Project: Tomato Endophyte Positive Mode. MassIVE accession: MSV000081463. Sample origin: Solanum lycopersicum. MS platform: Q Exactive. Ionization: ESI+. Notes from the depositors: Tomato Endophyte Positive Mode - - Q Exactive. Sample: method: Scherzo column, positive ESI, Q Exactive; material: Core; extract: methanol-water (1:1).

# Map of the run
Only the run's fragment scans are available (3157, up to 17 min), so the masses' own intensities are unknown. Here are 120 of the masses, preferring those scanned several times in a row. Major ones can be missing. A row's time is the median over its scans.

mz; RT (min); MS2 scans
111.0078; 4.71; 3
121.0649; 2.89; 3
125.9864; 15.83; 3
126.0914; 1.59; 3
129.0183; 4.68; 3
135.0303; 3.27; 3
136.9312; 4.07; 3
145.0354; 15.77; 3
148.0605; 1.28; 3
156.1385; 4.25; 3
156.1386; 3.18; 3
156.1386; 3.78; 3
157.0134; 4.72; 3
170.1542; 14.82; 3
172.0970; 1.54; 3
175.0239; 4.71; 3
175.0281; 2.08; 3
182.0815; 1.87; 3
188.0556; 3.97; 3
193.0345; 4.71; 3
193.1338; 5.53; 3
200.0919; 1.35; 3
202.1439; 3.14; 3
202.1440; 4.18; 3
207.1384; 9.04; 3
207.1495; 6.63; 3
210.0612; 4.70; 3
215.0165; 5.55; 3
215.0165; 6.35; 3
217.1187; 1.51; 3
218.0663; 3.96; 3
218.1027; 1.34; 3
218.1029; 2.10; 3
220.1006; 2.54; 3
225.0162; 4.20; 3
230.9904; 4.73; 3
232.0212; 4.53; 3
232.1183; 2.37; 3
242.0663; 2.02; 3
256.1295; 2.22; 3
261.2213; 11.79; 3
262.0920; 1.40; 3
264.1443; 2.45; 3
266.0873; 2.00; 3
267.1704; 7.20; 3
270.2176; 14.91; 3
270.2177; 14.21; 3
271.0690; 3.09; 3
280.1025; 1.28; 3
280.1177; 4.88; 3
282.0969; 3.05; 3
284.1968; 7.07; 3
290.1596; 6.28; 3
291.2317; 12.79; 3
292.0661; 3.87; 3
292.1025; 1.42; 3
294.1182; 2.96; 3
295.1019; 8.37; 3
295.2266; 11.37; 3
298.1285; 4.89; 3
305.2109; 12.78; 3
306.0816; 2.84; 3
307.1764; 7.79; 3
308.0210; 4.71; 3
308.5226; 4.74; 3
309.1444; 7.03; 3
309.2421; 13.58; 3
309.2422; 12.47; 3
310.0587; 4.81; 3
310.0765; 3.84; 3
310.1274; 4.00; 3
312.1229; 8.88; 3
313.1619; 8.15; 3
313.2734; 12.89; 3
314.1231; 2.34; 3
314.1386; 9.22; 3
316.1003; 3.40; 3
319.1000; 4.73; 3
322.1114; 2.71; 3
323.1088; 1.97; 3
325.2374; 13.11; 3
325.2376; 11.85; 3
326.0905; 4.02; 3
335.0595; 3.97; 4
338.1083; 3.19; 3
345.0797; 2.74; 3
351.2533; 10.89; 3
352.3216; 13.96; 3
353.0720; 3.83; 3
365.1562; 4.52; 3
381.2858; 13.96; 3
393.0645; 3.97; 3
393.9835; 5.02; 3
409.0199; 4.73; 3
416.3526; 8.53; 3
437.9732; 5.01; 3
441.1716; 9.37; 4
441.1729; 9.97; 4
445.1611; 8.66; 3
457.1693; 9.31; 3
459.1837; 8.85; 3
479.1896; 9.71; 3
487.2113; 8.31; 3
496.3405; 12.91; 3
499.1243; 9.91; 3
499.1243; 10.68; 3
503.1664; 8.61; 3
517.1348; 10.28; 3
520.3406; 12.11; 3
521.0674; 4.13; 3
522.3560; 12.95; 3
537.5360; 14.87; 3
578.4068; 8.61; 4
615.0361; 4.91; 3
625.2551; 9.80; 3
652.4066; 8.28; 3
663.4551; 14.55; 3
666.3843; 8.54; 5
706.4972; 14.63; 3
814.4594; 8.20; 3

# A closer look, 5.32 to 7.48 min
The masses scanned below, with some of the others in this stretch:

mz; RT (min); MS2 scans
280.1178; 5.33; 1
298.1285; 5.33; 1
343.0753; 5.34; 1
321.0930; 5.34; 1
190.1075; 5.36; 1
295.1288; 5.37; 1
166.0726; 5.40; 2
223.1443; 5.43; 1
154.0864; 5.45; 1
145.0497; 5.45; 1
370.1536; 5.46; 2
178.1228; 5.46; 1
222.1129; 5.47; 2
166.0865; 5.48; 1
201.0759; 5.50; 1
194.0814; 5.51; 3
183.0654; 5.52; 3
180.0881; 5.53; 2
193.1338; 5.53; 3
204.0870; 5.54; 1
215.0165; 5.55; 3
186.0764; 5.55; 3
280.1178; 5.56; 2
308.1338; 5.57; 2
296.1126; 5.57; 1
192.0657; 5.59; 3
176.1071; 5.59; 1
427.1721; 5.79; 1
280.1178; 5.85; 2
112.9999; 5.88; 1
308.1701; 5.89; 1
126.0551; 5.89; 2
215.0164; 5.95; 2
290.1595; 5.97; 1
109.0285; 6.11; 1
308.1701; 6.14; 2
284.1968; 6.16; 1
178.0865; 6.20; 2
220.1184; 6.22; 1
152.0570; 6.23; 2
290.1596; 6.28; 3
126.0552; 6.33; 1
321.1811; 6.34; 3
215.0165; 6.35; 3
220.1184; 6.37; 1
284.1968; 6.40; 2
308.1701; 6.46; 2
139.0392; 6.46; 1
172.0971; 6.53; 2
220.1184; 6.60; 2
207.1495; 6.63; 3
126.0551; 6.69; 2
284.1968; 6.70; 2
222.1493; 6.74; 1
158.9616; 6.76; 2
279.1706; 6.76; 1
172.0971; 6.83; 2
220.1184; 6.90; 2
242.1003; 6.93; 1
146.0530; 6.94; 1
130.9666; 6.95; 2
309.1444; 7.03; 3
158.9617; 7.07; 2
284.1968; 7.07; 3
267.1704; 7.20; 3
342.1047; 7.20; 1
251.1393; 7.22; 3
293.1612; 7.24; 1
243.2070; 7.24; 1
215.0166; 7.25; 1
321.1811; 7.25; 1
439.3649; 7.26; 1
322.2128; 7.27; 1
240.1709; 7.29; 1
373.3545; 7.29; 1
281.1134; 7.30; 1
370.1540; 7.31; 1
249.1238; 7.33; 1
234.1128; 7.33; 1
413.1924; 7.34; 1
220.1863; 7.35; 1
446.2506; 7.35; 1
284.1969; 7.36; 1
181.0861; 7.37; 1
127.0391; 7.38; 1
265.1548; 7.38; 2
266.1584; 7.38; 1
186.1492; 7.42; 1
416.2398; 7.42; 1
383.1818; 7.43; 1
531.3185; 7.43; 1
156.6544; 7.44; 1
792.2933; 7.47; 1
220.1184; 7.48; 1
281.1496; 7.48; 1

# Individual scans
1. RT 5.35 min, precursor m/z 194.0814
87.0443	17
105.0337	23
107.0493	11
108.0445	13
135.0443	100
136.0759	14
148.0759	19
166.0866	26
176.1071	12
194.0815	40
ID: The ion is C10H12NO3+.
Peak assignments:
- 87.0443 C4H7O2+ loss of C6H5NO
- 105.0337 C7H5O+ loss of C3H7NO2
- 107.0493 C7H7O+ loss of C3H5NO2
- 108.0445 C6H6NO+ loss of C4H6O2
- 135.0443 C8H7O2+ loss of C2H5NO
- 136.0759 C8H10NO+ loss of C2H2O2
- 148.0759 C9H10NO+ loss of CH2O2
- 166.0866 C9H12NO2+ loss of CO
- 194.0815 C10H12NO3+ precursor

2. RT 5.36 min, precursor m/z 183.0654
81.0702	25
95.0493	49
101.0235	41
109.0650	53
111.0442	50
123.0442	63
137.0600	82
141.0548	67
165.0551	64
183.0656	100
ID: The ion is C9H11O4+.
Peak assignments:
- 81.0702 C6H9+ loss of C3H2O4
- 95.0493 C6H7O+ loss of C3H4O3
- 101.0235 C4H5O3+ loss of C5H6O
- 109.0650 C7H9O+ loss of C2H2O3
- 111.0442 C6H7O2+ loss of C3H4O2
- 123.0442 C7H7O2+ loss of C2H4O2
- 137.0600 C8H9O2+ loss of CH2O2
- 141.0548 C7H9O3+ loss of C2H2O
- 165.0551 C9H9O3+ loss of H2O
- 183.0656 C9H11O4+ precursor

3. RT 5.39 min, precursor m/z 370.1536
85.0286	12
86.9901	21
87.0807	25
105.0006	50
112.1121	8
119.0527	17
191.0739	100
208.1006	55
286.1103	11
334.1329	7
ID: Ion C14H28NO8S+, likely [M+H]+ of C14H27NO8S; structure open.
Peak assignments:
- 85.0286 C4H5O2+
- 86.9901 C3H3OS+
- 87.0807 C5H11O+
- 105.0006 C3H5O2S+
- 112.1121 C7H14N+
- 119.0527 C5H11OS+
- 191.0739 C8H15O3S+ loss of C6H13NO5
- 208.1006 C8H18NO3S+ loss of C6H10O5
- 286.1103 C13H20NO4S+
- 334.1329 C14H24NO6S+ loss of 2 H2O

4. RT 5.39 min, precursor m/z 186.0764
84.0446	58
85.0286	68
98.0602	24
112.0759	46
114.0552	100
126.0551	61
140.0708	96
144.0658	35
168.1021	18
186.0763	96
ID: The ion is C8H12NO4+.
Peak assignments:
- 84.0446 C4H6NO+ loss of C4H6O3
- 85.0286 C4H5O2+ loss of C4H7NO2
- 98.0602 C5H8NO+ loss of C3H4O3
- 112.0759 C6H10NO+ loss of C2H2O3
- 114.0552 C5H8NO2+ loss of C3H4O2
- 126.0551 C6H8NO2+ loss of C2H4O2
- 140.0708 C7H10NO2+ loss of CH2O2
- 144.0658 C6H10NO3+ loss of C2H2O
- 186.0763 C8H12NO4+ precursor

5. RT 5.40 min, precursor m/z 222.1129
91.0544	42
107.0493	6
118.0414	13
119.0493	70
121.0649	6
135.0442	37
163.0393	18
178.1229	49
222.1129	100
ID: The ion is C12H16NO3+.
Peak assignments:
- 91.0544 C7H7+ loss of C5H9NO3
- 107.0493 C7H7O+ loss of C5H9NO2
- 118.0414 C8H6O+•
- 119.0493 C8H7O+ loss of C4H9NO2
- 121.0649 C8H9O+ loss of C4H7NO2
- 135.0442 C8H7O2+ loss of C4H9NO
- 163.0393 C9H7O3+ loss of C3H9N
- 178.1229 C11H16NO+ loss of CO2
- 222.1129 C12H16NO3+ precursor

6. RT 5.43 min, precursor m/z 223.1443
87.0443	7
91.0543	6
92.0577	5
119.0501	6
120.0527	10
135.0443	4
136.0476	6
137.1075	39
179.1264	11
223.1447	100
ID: Tentative composition C12H19N2O2+.
Peak assignments:
- 87.0443 C4H7O2+ loss of C8H12N2
- 91.0543 C7H7+ loss of C5H12N2O2
- 119.0501 C8H7O+ loss of C4H12N2O
- 135.0443 C8H7O2+ loss of C4H12N2
- 137.1075 C8H13N2+ loss of C4H6O2
- 223.1447 C12H19N2O2+ precursor

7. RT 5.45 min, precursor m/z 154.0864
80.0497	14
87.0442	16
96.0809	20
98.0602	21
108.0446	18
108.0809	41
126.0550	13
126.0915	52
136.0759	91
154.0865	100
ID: The ion is C8H12NO2+.
Peak assignments:
- 80.0497 C5H6N+ loss of C3H6O2
- 87.0442 C4H7O2+ loss of C4H5N
- 96.0809 C6H10N+ loss of C2H2O2
- 98.0602 C5H8NO+ loss of C3H4O
- 108.0446 C6H6NO+ loss of C2H6O
- 108.0809 C7H10N+ loss of CH2O2
- 126.0550 C6H8NO2+ loss of C2H4
- 126.0915 C7H12NO+ loss of CO
- 136.0759 C8H10NO+ loss of H2O
- 154.0865 C8H12NO2+ precursor

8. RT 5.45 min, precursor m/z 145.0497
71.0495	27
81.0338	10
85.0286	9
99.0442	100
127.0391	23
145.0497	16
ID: The ion is C6H9O4+.
Peak assignments:
- 71.0495 C4H7O+ loss of C2H2O3
- 81.0338 C5H5O+ loss of CH2O2 + H2O
- 85.0286 C4H5O2+ loss of C2H4O2
- 99.0442 C5H7O2+ loss of CH2O2
- 127.0391 C6H7O3+ loss of H2O
- 145.0497 C6H9O4+ precursor

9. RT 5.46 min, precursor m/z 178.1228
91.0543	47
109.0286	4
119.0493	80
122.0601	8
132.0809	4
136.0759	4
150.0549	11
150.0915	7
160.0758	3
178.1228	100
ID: The ion is C11H16NO+.
Peak assignments:
- 91.0543 C7H7+ loss of C4H9NO
- 119.0493 C8H7O+ loss of C3H9N
- 122.0601 C7H8NO+ loss of C4H8
- 132.0809 C9H10N+ loss of C2H6O
- 136.0759 C8H10NO+ loss of C3H6
- 150.0915 C9H12NO+ loss of C2H4
- 178.1228 C11H16NO+ precursor

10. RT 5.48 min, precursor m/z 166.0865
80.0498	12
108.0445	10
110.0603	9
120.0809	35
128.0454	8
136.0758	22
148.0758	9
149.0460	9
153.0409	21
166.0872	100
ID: The ion is C9H12NO2+.
Peak assignments:
- 80.0498 C5H6N+ loss of C4H6O2
- 108.0445 C6H6NO+ loss of C3H6O
- 110.0603 C6H8NO+ loss of C3H4O
- 120.0809 C8H10N+ loss of CH2O2
- 136.0758 C8H10NO+ loss of CH2O
- 148.0758 C9H10NO+ loss of H2O
- 166.0872 C9H12NO2+ precursor

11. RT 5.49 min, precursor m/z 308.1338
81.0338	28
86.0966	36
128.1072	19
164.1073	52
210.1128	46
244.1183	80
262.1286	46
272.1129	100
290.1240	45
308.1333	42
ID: Ion C12H22NO8+, likely [M+H]+ of C12H21NO8; structure open. Class: Carboxylic acids and derivatives.
Peak assignments:
- 81.0338 C5H5O+
- 86.0966 C5H12N+
- 128.1072 C7H14NO+ loss of C5H8O7
- 164.1073 C10H14NO+
- 210.1128 C11H16NO3+
- 244.1183 C11H18NO5+ loss of CH2O2 + H2O
- 262.1286 C11H20NO6+ loss of CH2O2
- 272.1129 C12H18NO6+ loss of 2 H2O
- 290.1240 C12H20NO7+ loss of H2O
- 308.1333 C12H22NO8+ precursor
Structure candidates for C12H21NO8 [M+H]+, most likely first:
- CC(C)CC(NC(=O)C(O)C(O)C(O)C(O)C=O)C(=O)O (in silico) (0.11)
- CC(C)CC(NC(=O)C1OC(O)C(O)C(O)C1O)C(=O)O (in silico) (0.05)
- other (0.84)

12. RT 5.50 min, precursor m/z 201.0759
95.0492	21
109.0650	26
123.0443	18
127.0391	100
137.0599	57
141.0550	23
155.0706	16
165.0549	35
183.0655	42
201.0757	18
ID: The ion is C9H13O5+.
Peak assignments:
- 95.0492 C6H7O+ loss of C3H6O4
- 109.0650 C7H9O+ loss of C2H4O4
- 123.0443 C7H7O2+ loss of C2H6O3
- 127.0391 C6H7O3+ loss of C3H6O2
- 137.0599 C8H9O2+ loss of CH2O2 + H2O
- 141.0550 C7H9O3+ loss of C2H4O2
- 155.0706 C8H11O3+ loss of CH2O2
- 165.0549 C9H9O3+ loss of 2 H2O
- 183.0655 C9H11O4+ loss of H2O
- 201.0757 C9H13O5+ precursor

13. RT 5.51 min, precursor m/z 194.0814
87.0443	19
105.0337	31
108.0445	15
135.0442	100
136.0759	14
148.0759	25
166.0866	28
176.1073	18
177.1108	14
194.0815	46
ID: The ion is C10H12NO3+.
Peak assignments:
- 87.0443 C4H7O2+ loss of C6H5NO
- 105.0337 C7H5O+ loss of C3H7NO2
- 108.0445 C6H6NO+ loss of C4H6O2
- 135.0442 C8H7O2+ loss of C2H5NO
- 136.0759 C8H10NO+ loss of C2H2O2
- 148.0759 C9H10NO+ loss of CH2O2
- 166.0866 C9H12NO2+ loss of CO
- 194.0815 C10H12NO3+ precursor

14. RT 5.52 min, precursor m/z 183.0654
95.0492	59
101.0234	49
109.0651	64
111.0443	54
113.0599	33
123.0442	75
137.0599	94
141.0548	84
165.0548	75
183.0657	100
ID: The ion is C9H11O4+.
Peak assignments:
- 95.0492 C6H7O+ loss of C3H4O3
- 101.0234 C4H5O3+ loss of C5H6O
- 109.0651 C7H9O+ loss of C2H2O3
- 111.0443 C6H7O2+ loss of C3H4O2
- 113.0599 C6H9O2+ loss of C3H2O2
- 123.0442 C7H7O2+ loss of C2H4O2
- 137.0599 C8H9O2+ loss of CH2O2
- 141.0548 C7H9O3+ loss of C2H2O
- 165.0548 C9H9O3+ loss of H2O
- 183.0657 C9H11O4+ precursor

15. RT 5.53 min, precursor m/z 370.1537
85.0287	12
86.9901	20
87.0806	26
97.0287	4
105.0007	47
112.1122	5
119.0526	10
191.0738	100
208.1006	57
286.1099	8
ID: Ion C14H28NO8S+, likely [M+H]+ of C14H27NO8S; structure open.
Peak assignments:
- 85.0287 C4H5O2+
- 86.9901 C3H3OS+
- 87.0806 C5H11O+
- 97.0287 C5H5O2+
- 105.0007 C3H5O2S+
- 112.1122 C7H14N+
- 119.0526 C5H11OS+
- 191.0738 C8H15O3S+ loss of C6H13NO5
- 208.1006 C8H18NO3S+ loss of C6H10O5

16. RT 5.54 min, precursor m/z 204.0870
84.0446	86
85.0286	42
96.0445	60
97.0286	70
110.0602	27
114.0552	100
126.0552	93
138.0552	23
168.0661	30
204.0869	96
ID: The ion is C8H14NO5+. Class: Organooxygen compounds.
Peak assignments:
- 84.0446 C4H6NO+ loss of C4H8O4
- 85.0286 C4H5O2+ loss of C4H9NO3
- 96.0445 C5H6NO+ loss of C3H8O4
- 97.0286 C5H5O2+ loss of C3H9NO3
- 110.0602 C6H8NO+ loss of C2H6O4
- 114.0552 C5H8NO2+ loss of C3H6O3
- 126.0552 C6H8NO2+ loss of C2H6O3
- 138.0552 C7H8NO2+
- 168.0661 C8H10NO3+ loss of 2 H2O
- 204.0869 C8H14NO5+ precursor
Structure candidates, most likely first:
- CC1=NC2C(O1)OC(CO)C(O)C2O as [M+H]+ (0.20)
- N-acetylglucosamine, CC(=O)NC1C(O)OC(CO)C(O)C1O as [M+H-H2O]+ (0.05)
- other (0.75)

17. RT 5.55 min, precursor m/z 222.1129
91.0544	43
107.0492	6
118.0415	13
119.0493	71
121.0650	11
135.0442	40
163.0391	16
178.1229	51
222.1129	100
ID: The ion is C12H16NO3+.
Peak assignments:
- 91.0544 C7H7+ loss of C5H9NO3
- 107.0492 C7H7O+ loss of C5H9NO2
- 118.0415 C8H6O+•
- 119.0493 C8H7O+ loss of C4H9NO2
- 121.0650 C8H9O+ loss of C4H7NO2
- 135.0442 C8H7O2+ loss of C4H9NO
- 163.0391 C9H7O3+ loss of C3H9N
- 178.1229 C11H16NO+ loss of CO2
- 222.1129 C12H16NO3+ precursor

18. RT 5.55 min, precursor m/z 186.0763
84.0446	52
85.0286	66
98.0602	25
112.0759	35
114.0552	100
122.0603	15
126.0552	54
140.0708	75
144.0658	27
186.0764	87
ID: The ion is C8H12NO4+.
Peak assignments:
- 84.0446 C4H6NO+ loss of C4H6O3
- 85.0286 C4H5O2+ loss of C4H7NO2
- 98.0602 C5H8NO+ loss of C3H4O3
- 112.0759 C6H10NO+ loss of C2H2O3
- 114.0552 C5H8NO2+ loss of C3H4O2
- 122.0603 C7H8NO+ loss of CH2O2 + H2O
- 126.0552 C6H8NO2+ loss of C2H4O2
- 140.0708 C7H10NO2+ loss of CH2O2
- 144.0658 C6H10NO3+ loss of C2H2O
- 186.0764 C8H12NO4+ precursor

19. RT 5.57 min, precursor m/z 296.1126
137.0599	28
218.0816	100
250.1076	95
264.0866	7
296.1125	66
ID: Ion C14H18NO6+, likely [M+H]+ of C14H17NO6; structure open.
Peak assignments:
- 137.0599 C8H9O2+ loss of C6H9NO4
- 218.0816 C12H12NO3+ loss of C2H6O3
- 250.1076 C13H16NO4+ loss of CH2O2
- 264.0866 C13H14NO5+ loss of CH4O
- 296.1125 C14H18NO6+ precursor

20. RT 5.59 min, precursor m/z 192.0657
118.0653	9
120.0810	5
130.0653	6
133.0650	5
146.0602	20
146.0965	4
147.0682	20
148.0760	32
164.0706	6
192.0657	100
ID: The ion is C10H10NO3+.
Peak assignments:
- 118.0653 C8H8N+ loss of C2H2O3
- 120.0810 C8H10N+ loss of C2O3
- 130.0653 C9H8N+ loss of CH2O3
- 133.0650 C9H9O+ loss of CHNO2
- 146.0602 C9H8NO+ loss of CH2O2
- 147.0682 C9H9NO+•
- 148.0760 C9H10NO+ loss of CO2
- 164.0706 C9H10NO2+ loss of CO
- 192.0657 C10H10NO3+ precursor

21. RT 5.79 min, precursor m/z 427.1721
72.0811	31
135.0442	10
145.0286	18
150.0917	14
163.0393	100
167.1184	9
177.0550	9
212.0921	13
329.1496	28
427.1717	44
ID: Ion C19H27N2O9+, likely [M+H]+ of C19H26N2O9; structure open.
Peak assignments:
- 72.0811 C4H10N+
- 135.0442 C8H7O2+
- 145.0286 C9H5O2+
- 150.0917 C9H12NO+
- 163.0393 C9H7O3+
- 167.1184 C9H15N2O+
- 177.0550 C10H9O3+
- 212.0921 C10H14NO4+
- 329.1496 C18H21N2O4+
- 427.1717 C19H27N2O9+ precursor
Structure candidates for C19H26N2O9 [M+H]+, most likely first:
- O=CC(O)C(O)C(O)C(O)C(=O)NCCCCNC(=O)C=Cc1ccc(O)c(O)c1 (in silico) (0.12)
- other (0.88)

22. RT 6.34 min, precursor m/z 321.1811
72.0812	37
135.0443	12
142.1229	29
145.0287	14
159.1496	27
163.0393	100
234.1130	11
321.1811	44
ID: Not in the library, but it fragments like Caffeoyl putrescin (NCCCCNC(=O)C=Cc1ccc(O)c(O)c1) offset by +70.0419 = +C4H6O. Formula C17H24N2O4, [M+H]+. The link is tentative.
Peak assignments:
- 72.0812 C4H10N+
- 135.0443 C8H7O2+ loss of C9H18N2O2
- 142.1229 C8H16NO+ loss of C9H9NO3
- 145.0287 C9H5O2+ loss of C8H20N2O2
- 159.1496 C8H19N2O+ loss of C9H6O3
- 163.0393 C9H7O3+ loss of C8H18N2O
- 234.1130 C13H16NO3+ loss of C4H9NO
- 321.1811 C17H25N2O4+ precursor

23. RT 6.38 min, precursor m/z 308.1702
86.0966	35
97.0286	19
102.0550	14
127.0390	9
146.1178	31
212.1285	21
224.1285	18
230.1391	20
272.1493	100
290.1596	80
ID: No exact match. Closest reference: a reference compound, CC(C)CC(NC(C=O)C(O)C(O)C(O)CO)C(=O)O ([M+H]+ 294.1547), shifted by +14.0157 (+CH2). That gives C13H25NO7 ([M+H]+). The formula is firmer than the structure.
Peak assignments:
- 86.0966 C5H12N+
- 97.0286 C5H5O2+
- 127.0390 C6H7O3+
- 146.1178 C7H16NO2+ loss of C6H10O5
- 212.1285 C11H18NO3+
- 224.1285 C12H18NO3+
- 230.1391 C11H20NO4+ loss of C2H6O3
- 272.1493 C13H22NO5+ loss of 2 H2O
- 290.1596 C13H24NO6+ loss of H2O

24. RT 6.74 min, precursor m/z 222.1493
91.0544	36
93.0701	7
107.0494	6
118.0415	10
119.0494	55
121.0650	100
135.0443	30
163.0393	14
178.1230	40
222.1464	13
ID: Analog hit: Candicine | C[N+](C)(C)CCc1ccc(O)cc1 | [M]+ | delta +42.0106 | +C2H2O. Ion formula C13H20NO2+. The scaffold is a hypothesis.
Peak assignments:
- 91.0544 C7H7+ loss of C6H13NO2
- 93.0701 C7H9+ loss of C6H11NO2
- 107.0494 C7H7O+ loss of C6H13NO
- 119.0494 C8H7O+ loss of C5H13NO
- 121.0650 C8H9O+ loss of C5H11NO

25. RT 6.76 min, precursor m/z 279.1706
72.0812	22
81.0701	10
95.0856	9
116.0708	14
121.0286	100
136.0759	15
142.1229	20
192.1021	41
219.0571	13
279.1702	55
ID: Ion C15H23N2O3+, likely [M+H]+ of C15H22N2O3; structure open.
Peak assignments:
- 72.0812 C4H10N+
- 81.0701 C6H9+ loss of C9H14N2O3
- 95.0856 C7H11+ loss of C8H12N2O3
- 116.0708 C5H10NO2+ loss of C10H13NO
- 121.0286 C7H5O2+ loss of C8H18N2O
- 136.0759 C8H10NO+ loss of C7H13NO2
- 142.1229 C8H16NO+ loss of C7H7NO2
- 192.1021 C11H14NO2+ loss of C4H9NO
- 279.1702 C15H23N2O3+ precursor

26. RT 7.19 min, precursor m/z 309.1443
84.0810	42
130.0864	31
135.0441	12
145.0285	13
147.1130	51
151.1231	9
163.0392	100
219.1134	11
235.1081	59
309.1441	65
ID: Tentatively Caffeoyl lysine, NC(CCCCNC(=O)C=Cc1ccc(O)c(O)c1)C(=O)O (C15H20N2O5, [M+H]+).
Peak assignments:
- 84.0810 C5H10N+
- 130.0864 C6H12NO2+ loss of C9H9NO3
- 135.0441 C8H7O2+ loss of C7H14N2O3
- 145.0285 C9H5O2+ loss of C6H16N2O3
- 147.1130 C6H15N2O2+ loss of C9H6O3
- 151.1231 C9H15N2+ loss of C6H6O5
- 163.0392 C9H7O3+ loss of C6H14N2O2
- 219.1134 C12H15N2O2+ loss of C3H6O3
- 235.1081 C12H15N2O3+ loss of C3H6O2
- 309.1441 C15H21N2O5+ precursor
Structure candidates for C15H20N2O5 [M+H]+, most likely first:
- Caffeoyl lysine, NC(CCCCNC(=O)C=Cc1ccc(O)c(O)c1)C(=O)O (0.52)
- NCCCCC(NC(=O)C=Cc1ccc(O)c(O)c1)C(=O)O (in silico) (0.08)
- other (0.40)

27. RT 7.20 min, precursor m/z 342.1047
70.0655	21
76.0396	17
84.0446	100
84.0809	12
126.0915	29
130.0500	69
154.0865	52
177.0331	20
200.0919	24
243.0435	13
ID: Fragments with one fitting formula: 154.0865 C8H12NO2+, 130.0500 C5H8NO3+, 126.0915 C7H12NO+, 84.0809 C5H10N+, 84.0446 C4H6NO+, 76.0396 C2H6NO2+, 70.0655 C4H8N+.

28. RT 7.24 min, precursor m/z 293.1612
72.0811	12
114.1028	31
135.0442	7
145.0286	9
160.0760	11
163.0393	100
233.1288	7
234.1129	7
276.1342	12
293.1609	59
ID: Tentatively Caffeoylagmatine, NC(N)=NCCCCNC(=O)C=Cc1ccc(O)c(O)c1 (C14H20N4O3, [M+H]+). Class: Cinnamic acids and derivatives.
Peak assignments:
- 72.0811 C4H10N+
- 114.1028 C5H12N3+ loss of C9H9NO3
- 135.0442 C8H7O2+ loss of C6H14N4O
- 145.0286 C9H5O2+ loss of C5H16N4O
- 160.0760 C10H10NO+ loss of C4H11N3O2
- 163.0393 C9H7O3+ loss of C5H14N4
- 233.1288 C13H17N2O2+ loss of CH4N2O
- 234.1129 C13H16NO3+ loss of CH5N3
- 276.1342 C14H18N3O3+ loss of NH3
- 293.1609 C14H21N4O3+ precursor
Structure candidates for C14H20N4O3 [M+H]+, most likely first:
- Caffeoylagmatine, NC(N)=NCCCCNC(=O)C=Cc1ccc(O)c(O)c1 (0.53)
- NCCCCN=C(N)NC(=O)C=Cc1ccc(O)c(O)c1 (0.04)
- other (0.43)

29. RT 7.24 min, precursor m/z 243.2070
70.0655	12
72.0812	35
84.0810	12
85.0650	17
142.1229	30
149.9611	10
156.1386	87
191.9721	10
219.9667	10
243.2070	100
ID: Ion C13H27N2O2+, likely [M+H]+ of C13H26N2O2; structure open.
Peak assignments:
- 70.0655 C4H8N+ loss of C9H19NO2
- 72.0812 C4H10N+ loss of C9H17NO2
- 84.0810 C5H10N+ loss of C8H17NO2
- 85.0650 C5H9O+ loss of C8H18N2O
- 142.1229 C8H16NO+ loss of C5H11NO
- 156.1386 C9H18NO+ loss of C4H9NO
- 243.2070 C13H27N2O2+ precursor

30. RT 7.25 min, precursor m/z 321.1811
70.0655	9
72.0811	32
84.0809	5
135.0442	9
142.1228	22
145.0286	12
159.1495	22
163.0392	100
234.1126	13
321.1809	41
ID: Ion C17H25N2O4+, likely [M+H]+ of C17H24N2O4; structure open. Class: Cinnamic acids and derivatives.
Peak assignments:
- 70.0655 C4H8N+
- 72.0811 C4H10N+
- 84.0809 C5H10N+
- 135.0442 C8H7O2+ loss of C9H18N2O2
- 142.1228 C8H16NO+ loss of C9H9NO3
- 145.0286 C9H5O2+ loss of C8H20N2O2
- 159.1495 C8H19N2O+ loss of C9H6O3
- 163.0392 C9H7O3+ loss of C8H18N2O
- 234.1126 C13H16NO3+ loss of C4H9NO
- 321.1809 C17H25N2O4+ precursor
Structure candidates for C17H24N2O4 [M+H]+, most likely first:
- CC(C)C(=O)NCCCCNC(=O)C=Cc1ccc(O)c(O)c1 (in silico) (0.12)
- CCCC(=O)NCCCCNC(=O)C=Cc1ccc(O)c(O)c1 (in silico) (0.04)
- O=C(C=Cc1ccc(O)c(O)c1)NCCCCN1CCOCC1 (in silico) (0.03)
- other (0.81)

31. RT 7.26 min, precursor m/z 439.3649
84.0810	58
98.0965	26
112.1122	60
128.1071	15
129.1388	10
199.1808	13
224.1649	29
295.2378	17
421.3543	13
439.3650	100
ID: Ion C24H47N4O3+, likely [M+H]+ of C24H46N4O3; structure open.
Peak assignments:
- 84.0810 C5H10N+
- 98.0965 C6H12N+
- 112.1122 C7H14N+
- 128.1071 C7H14NO+
- 129.1388 C7H17N2+
- 199.1808 C11H23N2O+
- 224.1649 C13H22NO2+
- 295.2378 C17H31N2O2+ loss of C7H16N2O
- 421.3543 C24H45N4O2+ loss of H2O
- 439.3650 C24H47N4O3+ precursor

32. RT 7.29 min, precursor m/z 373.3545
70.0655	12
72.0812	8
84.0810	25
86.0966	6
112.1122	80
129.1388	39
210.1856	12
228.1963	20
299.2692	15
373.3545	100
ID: Ion C20H45N4O2+, likely [M+H]+ of C20H44N4O2; structure open. Class: Fatty Acyls.
Peak assignments:
- 70.0655 C4H8N+
- 72.0812 C4H10N+
- 84.0810 C5H10N+
- 86.0966 C5H12N+
- 112.1122 C7H14N+
- 129.1388 C7H17N2+
- 228.1963 C13H26NO2+ loss of C7H19N3
- 299.2692 C17H35N2O2+ loss of C3H10N2
- 373.3545 C20H45N4O2+ precursor
Structure candidates for C20H44N4O2 [M+H]+, most likely first:
- CCCCCC(O)CCCC(=O)NCCCNCCCCNCCCN (in silico) (0.09)
- CCCCCCC(O)CCC(=O)NCCCNCCCCNCCCN (in silico) (0.06)
- other (0.85)

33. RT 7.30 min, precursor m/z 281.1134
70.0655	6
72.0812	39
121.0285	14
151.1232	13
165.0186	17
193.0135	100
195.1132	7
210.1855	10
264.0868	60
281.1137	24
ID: Ion C13H17N2O5+, likely [M+H]+ of C13H16N2O5; structure open. Class: Benzene and substituted derivatives.
Peak assignments:
- 70.0655 C4H8N+
- 72.0812 C4H10N+
- 121.0285 C7H5O2+ loss of C6H12N2O3
- 151.1232 C9H15N2+ loss of C4H2O5
- 165.0186 C8H5O4+ loss of C5H12N2O
- 193.0135 C9H5O5+ loss of C4H12N2
- 195.1132 C10H15N2O2+ loss of C3H2O3
- 264.0868 C13H14NO5+ loss of NH3
- 281.1137 C13H17N2O5+ precursor
Structure candidates for C13H16N2O5 [M+H]+, most likely first:
- NCCCCNC(=O)c1cc(C(=O)O)cc(C(=O)O)c1 (in silico) (0.15)
- NCCCCNC(=O)c1c(O)cc(=O)c(O)cc1C=O (in silico) (0.03)
- other (0.82)

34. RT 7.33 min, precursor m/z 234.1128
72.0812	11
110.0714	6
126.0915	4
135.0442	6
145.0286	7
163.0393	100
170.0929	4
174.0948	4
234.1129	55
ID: The ion is C13H16NO3+. Class: Cinnamic acids and derivatives.
Peak assignments:
- 72.0812 C4H10N+ loss of C9H6O3
- 126.0915 C7H12NO+ loss of C6H4O2
- 135.0442 C8H7O2+ loss of C5H9NO
- 145.0286 C9H5O2+ loss of C4H11NO
- 163.0393 C9H7O3+ loss of C4H9N
- 234.1129 C13H16NO3+ precursor

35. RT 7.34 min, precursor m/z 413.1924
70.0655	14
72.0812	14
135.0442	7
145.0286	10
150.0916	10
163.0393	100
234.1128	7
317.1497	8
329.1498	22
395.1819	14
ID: Ion C19H29N2O8+, likely [M+H]+ of C19H28N2O8; structure open.
Peak assignments:
- 70.0655 C4H8N+
- 72.0812 C4H10N+
- 135.0442 C8H7O2+
- 145.0286 C9H5O2+
- 150.0916 C9H12NO+
- 163.0393 C9H7O3+
- 234.1128 C13H16NO3+ loss of C6H13NO5
- 317.1497 C17H21N2O4+
- 329.1498 C18H21N2O4+
- 395.1819 C19H27N2O7+ loss of H2O
Structure candidates for C19H28N2O8 [M+H]+, most likely first:
- O=C(C=Cc1ccc(O)c(O)c1)NCCCCNCC(=O)C(O)C(O)C(O)CO (in silico) (0.17)
- other (0.83)

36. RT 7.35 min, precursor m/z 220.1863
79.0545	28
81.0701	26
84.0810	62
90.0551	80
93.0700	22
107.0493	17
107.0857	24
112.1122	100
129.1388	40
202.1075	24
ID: Fragments with one fitting formula: 129.1388 C7H17N2+.

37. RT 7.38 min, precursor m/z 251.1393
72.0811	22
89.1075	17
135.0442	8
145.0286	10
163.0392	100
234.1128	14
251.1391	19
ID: Neutral formula C13H18N2O3 ([M+H]+); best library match Caffeoyl putrescin, SMILES C(=Cc1ccc(O)c(O)c1)C(=O)NCCCCN.
Peak assignments:
- 72.0811 C4H10N+ from *CCCCN
- 89.1075 C4H13N2+ from *NCCCCN
- 135.0442 C8H7O2+ from *C=Cc1ccc(O)c(O)c1
- 163.0392 C9H7O3+ caffeoyl acylium
- 234.1128 C13H16NO3+ loss of NH3
- 251.1391 C13H19N2O3+ precursor

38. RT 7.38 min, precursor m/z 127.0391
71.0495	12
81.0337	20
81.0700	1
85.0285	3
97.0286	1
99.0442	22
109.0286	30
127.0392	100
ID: The ion is C6H7O3+. May be an in-source fragment.
Peak assignments:
- 71.0495 C4H7O+ loss of C2O2
- 81.0337 C5H5O+ loss of CH2O2
- 85.0285 C4H5O2+ loss of C2H2O
- 97.0286 C5H5O2+ loss of CH2O
- 99.0442 C5H7O2+ loss of CO
- 109.0286 C6H5O2+ loss of H2O
- 127.0392 C6H7O3+ precursor

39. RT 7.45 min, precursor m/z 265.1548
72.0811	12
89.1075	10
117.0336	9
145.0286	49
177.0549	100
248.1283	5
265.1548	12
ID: Putatively Feruloylputrescine (C14H20N2O3, [M+H]+): COc1cc(C=CC(=O)NCCCCN)ccc1O.
Peak assignments:
- 72.0811 C4H10N+ from *CCCCN
- 89.1075 C4H13N2+ from *NCCCCN
- 117.0336 C8H5O+ loss of C6H16N2O2
- 145.0286 C9H5O2+
- 177.0549 C10H9O3+ feruloyl acylium
- 248.1283 C14H18NO3+ loss of NH3
- 265.1548 C14H21N2O3+ precursor

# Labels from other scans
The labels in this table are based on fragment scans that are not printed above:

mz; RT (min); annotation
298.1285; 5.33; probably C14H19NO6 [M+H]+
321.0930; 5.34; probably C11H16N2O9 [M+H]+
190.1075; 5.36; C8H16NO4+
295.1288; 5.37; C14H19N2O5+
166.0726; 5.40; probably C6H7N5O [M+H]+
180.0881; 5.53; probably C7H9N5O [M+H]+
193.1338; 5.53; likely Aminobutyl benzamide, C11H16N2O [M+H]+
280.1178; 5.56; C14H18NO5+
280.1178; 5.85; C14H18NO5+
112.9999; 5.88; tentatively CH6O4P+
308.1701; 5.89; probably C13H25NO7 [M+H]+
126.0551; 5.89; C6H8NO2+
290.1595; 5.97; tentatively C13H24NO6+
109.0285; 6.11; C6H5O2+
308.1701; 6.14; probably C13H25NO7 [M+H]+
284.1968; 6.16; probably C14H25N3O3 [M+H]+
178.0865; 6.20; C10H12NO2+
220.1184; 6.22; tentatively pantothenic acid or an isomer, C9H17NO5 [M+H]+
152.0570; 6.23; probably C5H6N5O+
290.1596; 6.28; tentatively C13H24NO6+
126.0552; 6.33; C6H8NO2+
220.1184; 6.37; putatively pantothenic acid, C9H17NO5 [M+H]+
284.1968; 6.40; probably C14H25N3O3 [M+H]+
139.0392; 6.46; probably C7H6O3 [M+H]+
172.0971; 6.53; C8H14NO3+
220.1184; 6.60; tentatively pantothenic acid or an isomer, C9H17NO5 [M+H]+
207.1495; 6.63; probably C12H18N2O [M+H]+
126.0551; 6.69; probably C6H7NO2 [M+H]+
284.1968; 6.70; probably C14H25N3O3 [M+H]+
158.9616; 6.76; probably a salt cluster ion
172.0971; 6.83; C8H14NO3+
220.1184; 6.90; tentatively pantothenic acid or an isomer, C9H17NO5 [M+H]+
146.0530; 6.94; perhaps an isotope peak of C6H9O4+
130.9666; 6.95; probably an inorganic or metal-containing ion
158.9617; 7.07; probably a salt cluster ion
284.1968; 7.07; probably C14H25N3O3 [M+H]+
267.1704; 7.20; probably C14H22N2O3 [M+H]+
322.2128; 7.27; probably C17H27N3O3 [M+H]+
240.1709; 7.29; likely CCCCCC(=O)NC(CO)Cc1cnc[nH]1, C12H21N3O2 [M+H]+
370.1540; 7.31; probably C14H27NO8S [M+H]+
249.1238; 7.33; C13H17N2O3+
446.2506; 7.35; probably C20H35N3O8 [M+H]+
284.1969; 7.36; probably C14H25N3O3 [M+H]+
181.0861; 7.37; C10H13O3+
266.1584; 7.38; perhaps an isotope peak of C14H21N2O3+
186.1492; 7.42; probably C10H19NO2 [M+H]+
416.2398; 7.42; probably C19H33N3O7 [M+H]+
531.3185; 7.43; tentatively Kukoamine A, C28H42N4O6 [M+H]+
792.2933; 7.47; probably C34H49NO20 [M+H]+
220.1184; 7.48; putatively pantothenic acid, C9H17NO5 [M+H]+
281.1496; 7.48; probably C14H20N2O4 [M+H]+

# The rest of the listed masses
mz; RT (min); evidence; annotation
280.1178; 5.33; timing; probably [M+H-H2O]+ of the molecule that gives 298.1285 (C14H19NO6)
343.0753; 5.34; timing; probably [M+Na]+ of the molecule that gives 321.0930 (C11H16N2O9)
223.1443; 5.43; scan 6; tentatively C12H19N2O2+
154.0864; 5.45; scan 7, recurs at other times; C8H12NO2+ (perhaps background, or a peak's tail)
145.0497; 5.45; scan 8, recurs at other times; C6H9O4+ (perhaps background, or a peak's tail)
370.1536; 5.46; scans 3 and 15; probably C14H27NO8S [M+H]+
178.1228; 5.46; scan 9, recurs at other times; C11H16NO+ (perhaps background, or a peak's tail)
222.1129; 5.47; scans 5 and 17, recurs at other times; C12H16NO3+ (perhaps background, or a peak's tail)
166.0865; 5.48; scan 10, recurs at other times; C9H12NO2+ (perhaps background, or a peak's tail)
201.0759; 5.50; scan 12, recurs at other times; C9H13O5+ (perhaps background, or a peak's tail)
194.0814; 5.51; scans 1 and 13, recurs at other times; C10H12NO3+ (perhaps background, or a peak's tail)
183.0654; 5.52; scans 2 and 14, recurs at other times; C9H11O4+ (perhaps background, or a peak's tail)
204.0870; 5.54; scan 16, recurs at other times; C8H14NO5+ (perhaps background, or a peak's tail)
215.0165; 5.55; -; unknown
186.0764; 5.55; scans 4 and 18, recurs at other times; C8H12NO4+ (perhaps background, or a peak's tail)
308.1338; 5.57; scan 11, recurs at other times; probably C12H21NO8 [M+H]+ (perhaps background, or a peak's tail)
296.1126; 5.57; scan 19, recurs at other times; probably C14H17NO6 [M+H]+ (perhaps background, or a peak's tail)
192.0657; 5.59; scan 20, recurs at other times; C10H10NO3+ (perhaps background, or a peak's tail)
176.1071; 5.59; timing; probably [M+H-NH3]+ of the molecule that gives 193.1338 (likely Aminobutyl benzamide)
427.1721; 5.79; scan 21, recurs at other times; probably C19H26N2O9 [M+H]+ (perhaps background, or a peak's tail)
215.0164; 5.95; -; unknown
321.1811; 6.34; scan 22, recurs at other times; probably C17H24N2O4 [M+H]+ (perhaps background, or a peak's tail)
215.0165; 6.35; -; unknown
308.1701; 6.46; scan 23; probably C13H25NO7 [M+H]+
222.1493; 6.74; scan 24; C13H20NO2+
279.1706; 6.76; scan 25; probably C15H22N2O3 [M+H]+
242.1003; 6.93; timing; probably [M+Na]+ of the molecule that gives 220.1184 (tentatively pantothenic acid or an isomer)
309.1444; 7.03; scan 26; tentatively Caffeoyl lysine, C15H20N2O5 [M+H]+
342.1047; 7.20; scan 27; unknown
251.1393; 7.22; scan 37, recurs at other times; putatively Caffeoyl putrescin, C13H18N2O3 [M+H]+ (perhaps background, or a peak's tail)
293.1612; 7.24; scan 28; tentatively Caffeoylagmatine, C14H20N4O3 [M+H]+
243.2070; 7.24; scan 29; probably C13H26N2O2 [M+H]+
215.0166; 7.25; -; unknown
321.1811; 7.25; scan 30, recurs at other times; probably C17H24N2O4 [M+H]+ (perhaps background, or a peak's tail)
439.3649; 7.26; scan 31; probably C24H46N4O3 [M+H]+
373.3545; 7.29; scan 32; probably C20H44N4O2 [M+H]+
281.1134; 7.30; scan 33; probably C13H16N2O5 [M+H]+
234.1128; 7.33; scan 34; C13H16NO3+
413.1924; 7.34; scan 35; probably C19H28N2O8 [M+H]+
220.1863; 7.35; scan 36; unknown
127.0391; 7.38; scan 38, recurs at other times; C6H7O3+ (perhaps background, or a peak's tail)
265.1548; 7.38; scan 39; putatively Feruloylputrescine, C14H20N2O3 [M+H]+
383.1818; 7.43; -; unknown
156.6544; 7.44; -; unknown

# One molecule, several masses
- At 5.33 min, 2 masses probably come from one molecule, C14H19NO6: 298.1285 [M+H]+ and 280.1178 [M+H-H2O]+.
- At 5.34 min, 2 masses probably come from one molecule, C11H16N2O9: 321.0930 [M+H]+ and 343.0753 [M+Na]+.
- At 5.53 min, 2 masses probably come from one molecule, likely Aminobutyl benzamide (C11H16N2O): 193.1338 [M+H]+ and 176.1071 [M+H-NH3]+.
- At 6.90 min, 2 masses probably come from one molecule, tentatively pantothenic acid or an isomer (C9H17NO5): 220.1184 [M+H]+ and 242.1003 [M+Na]+.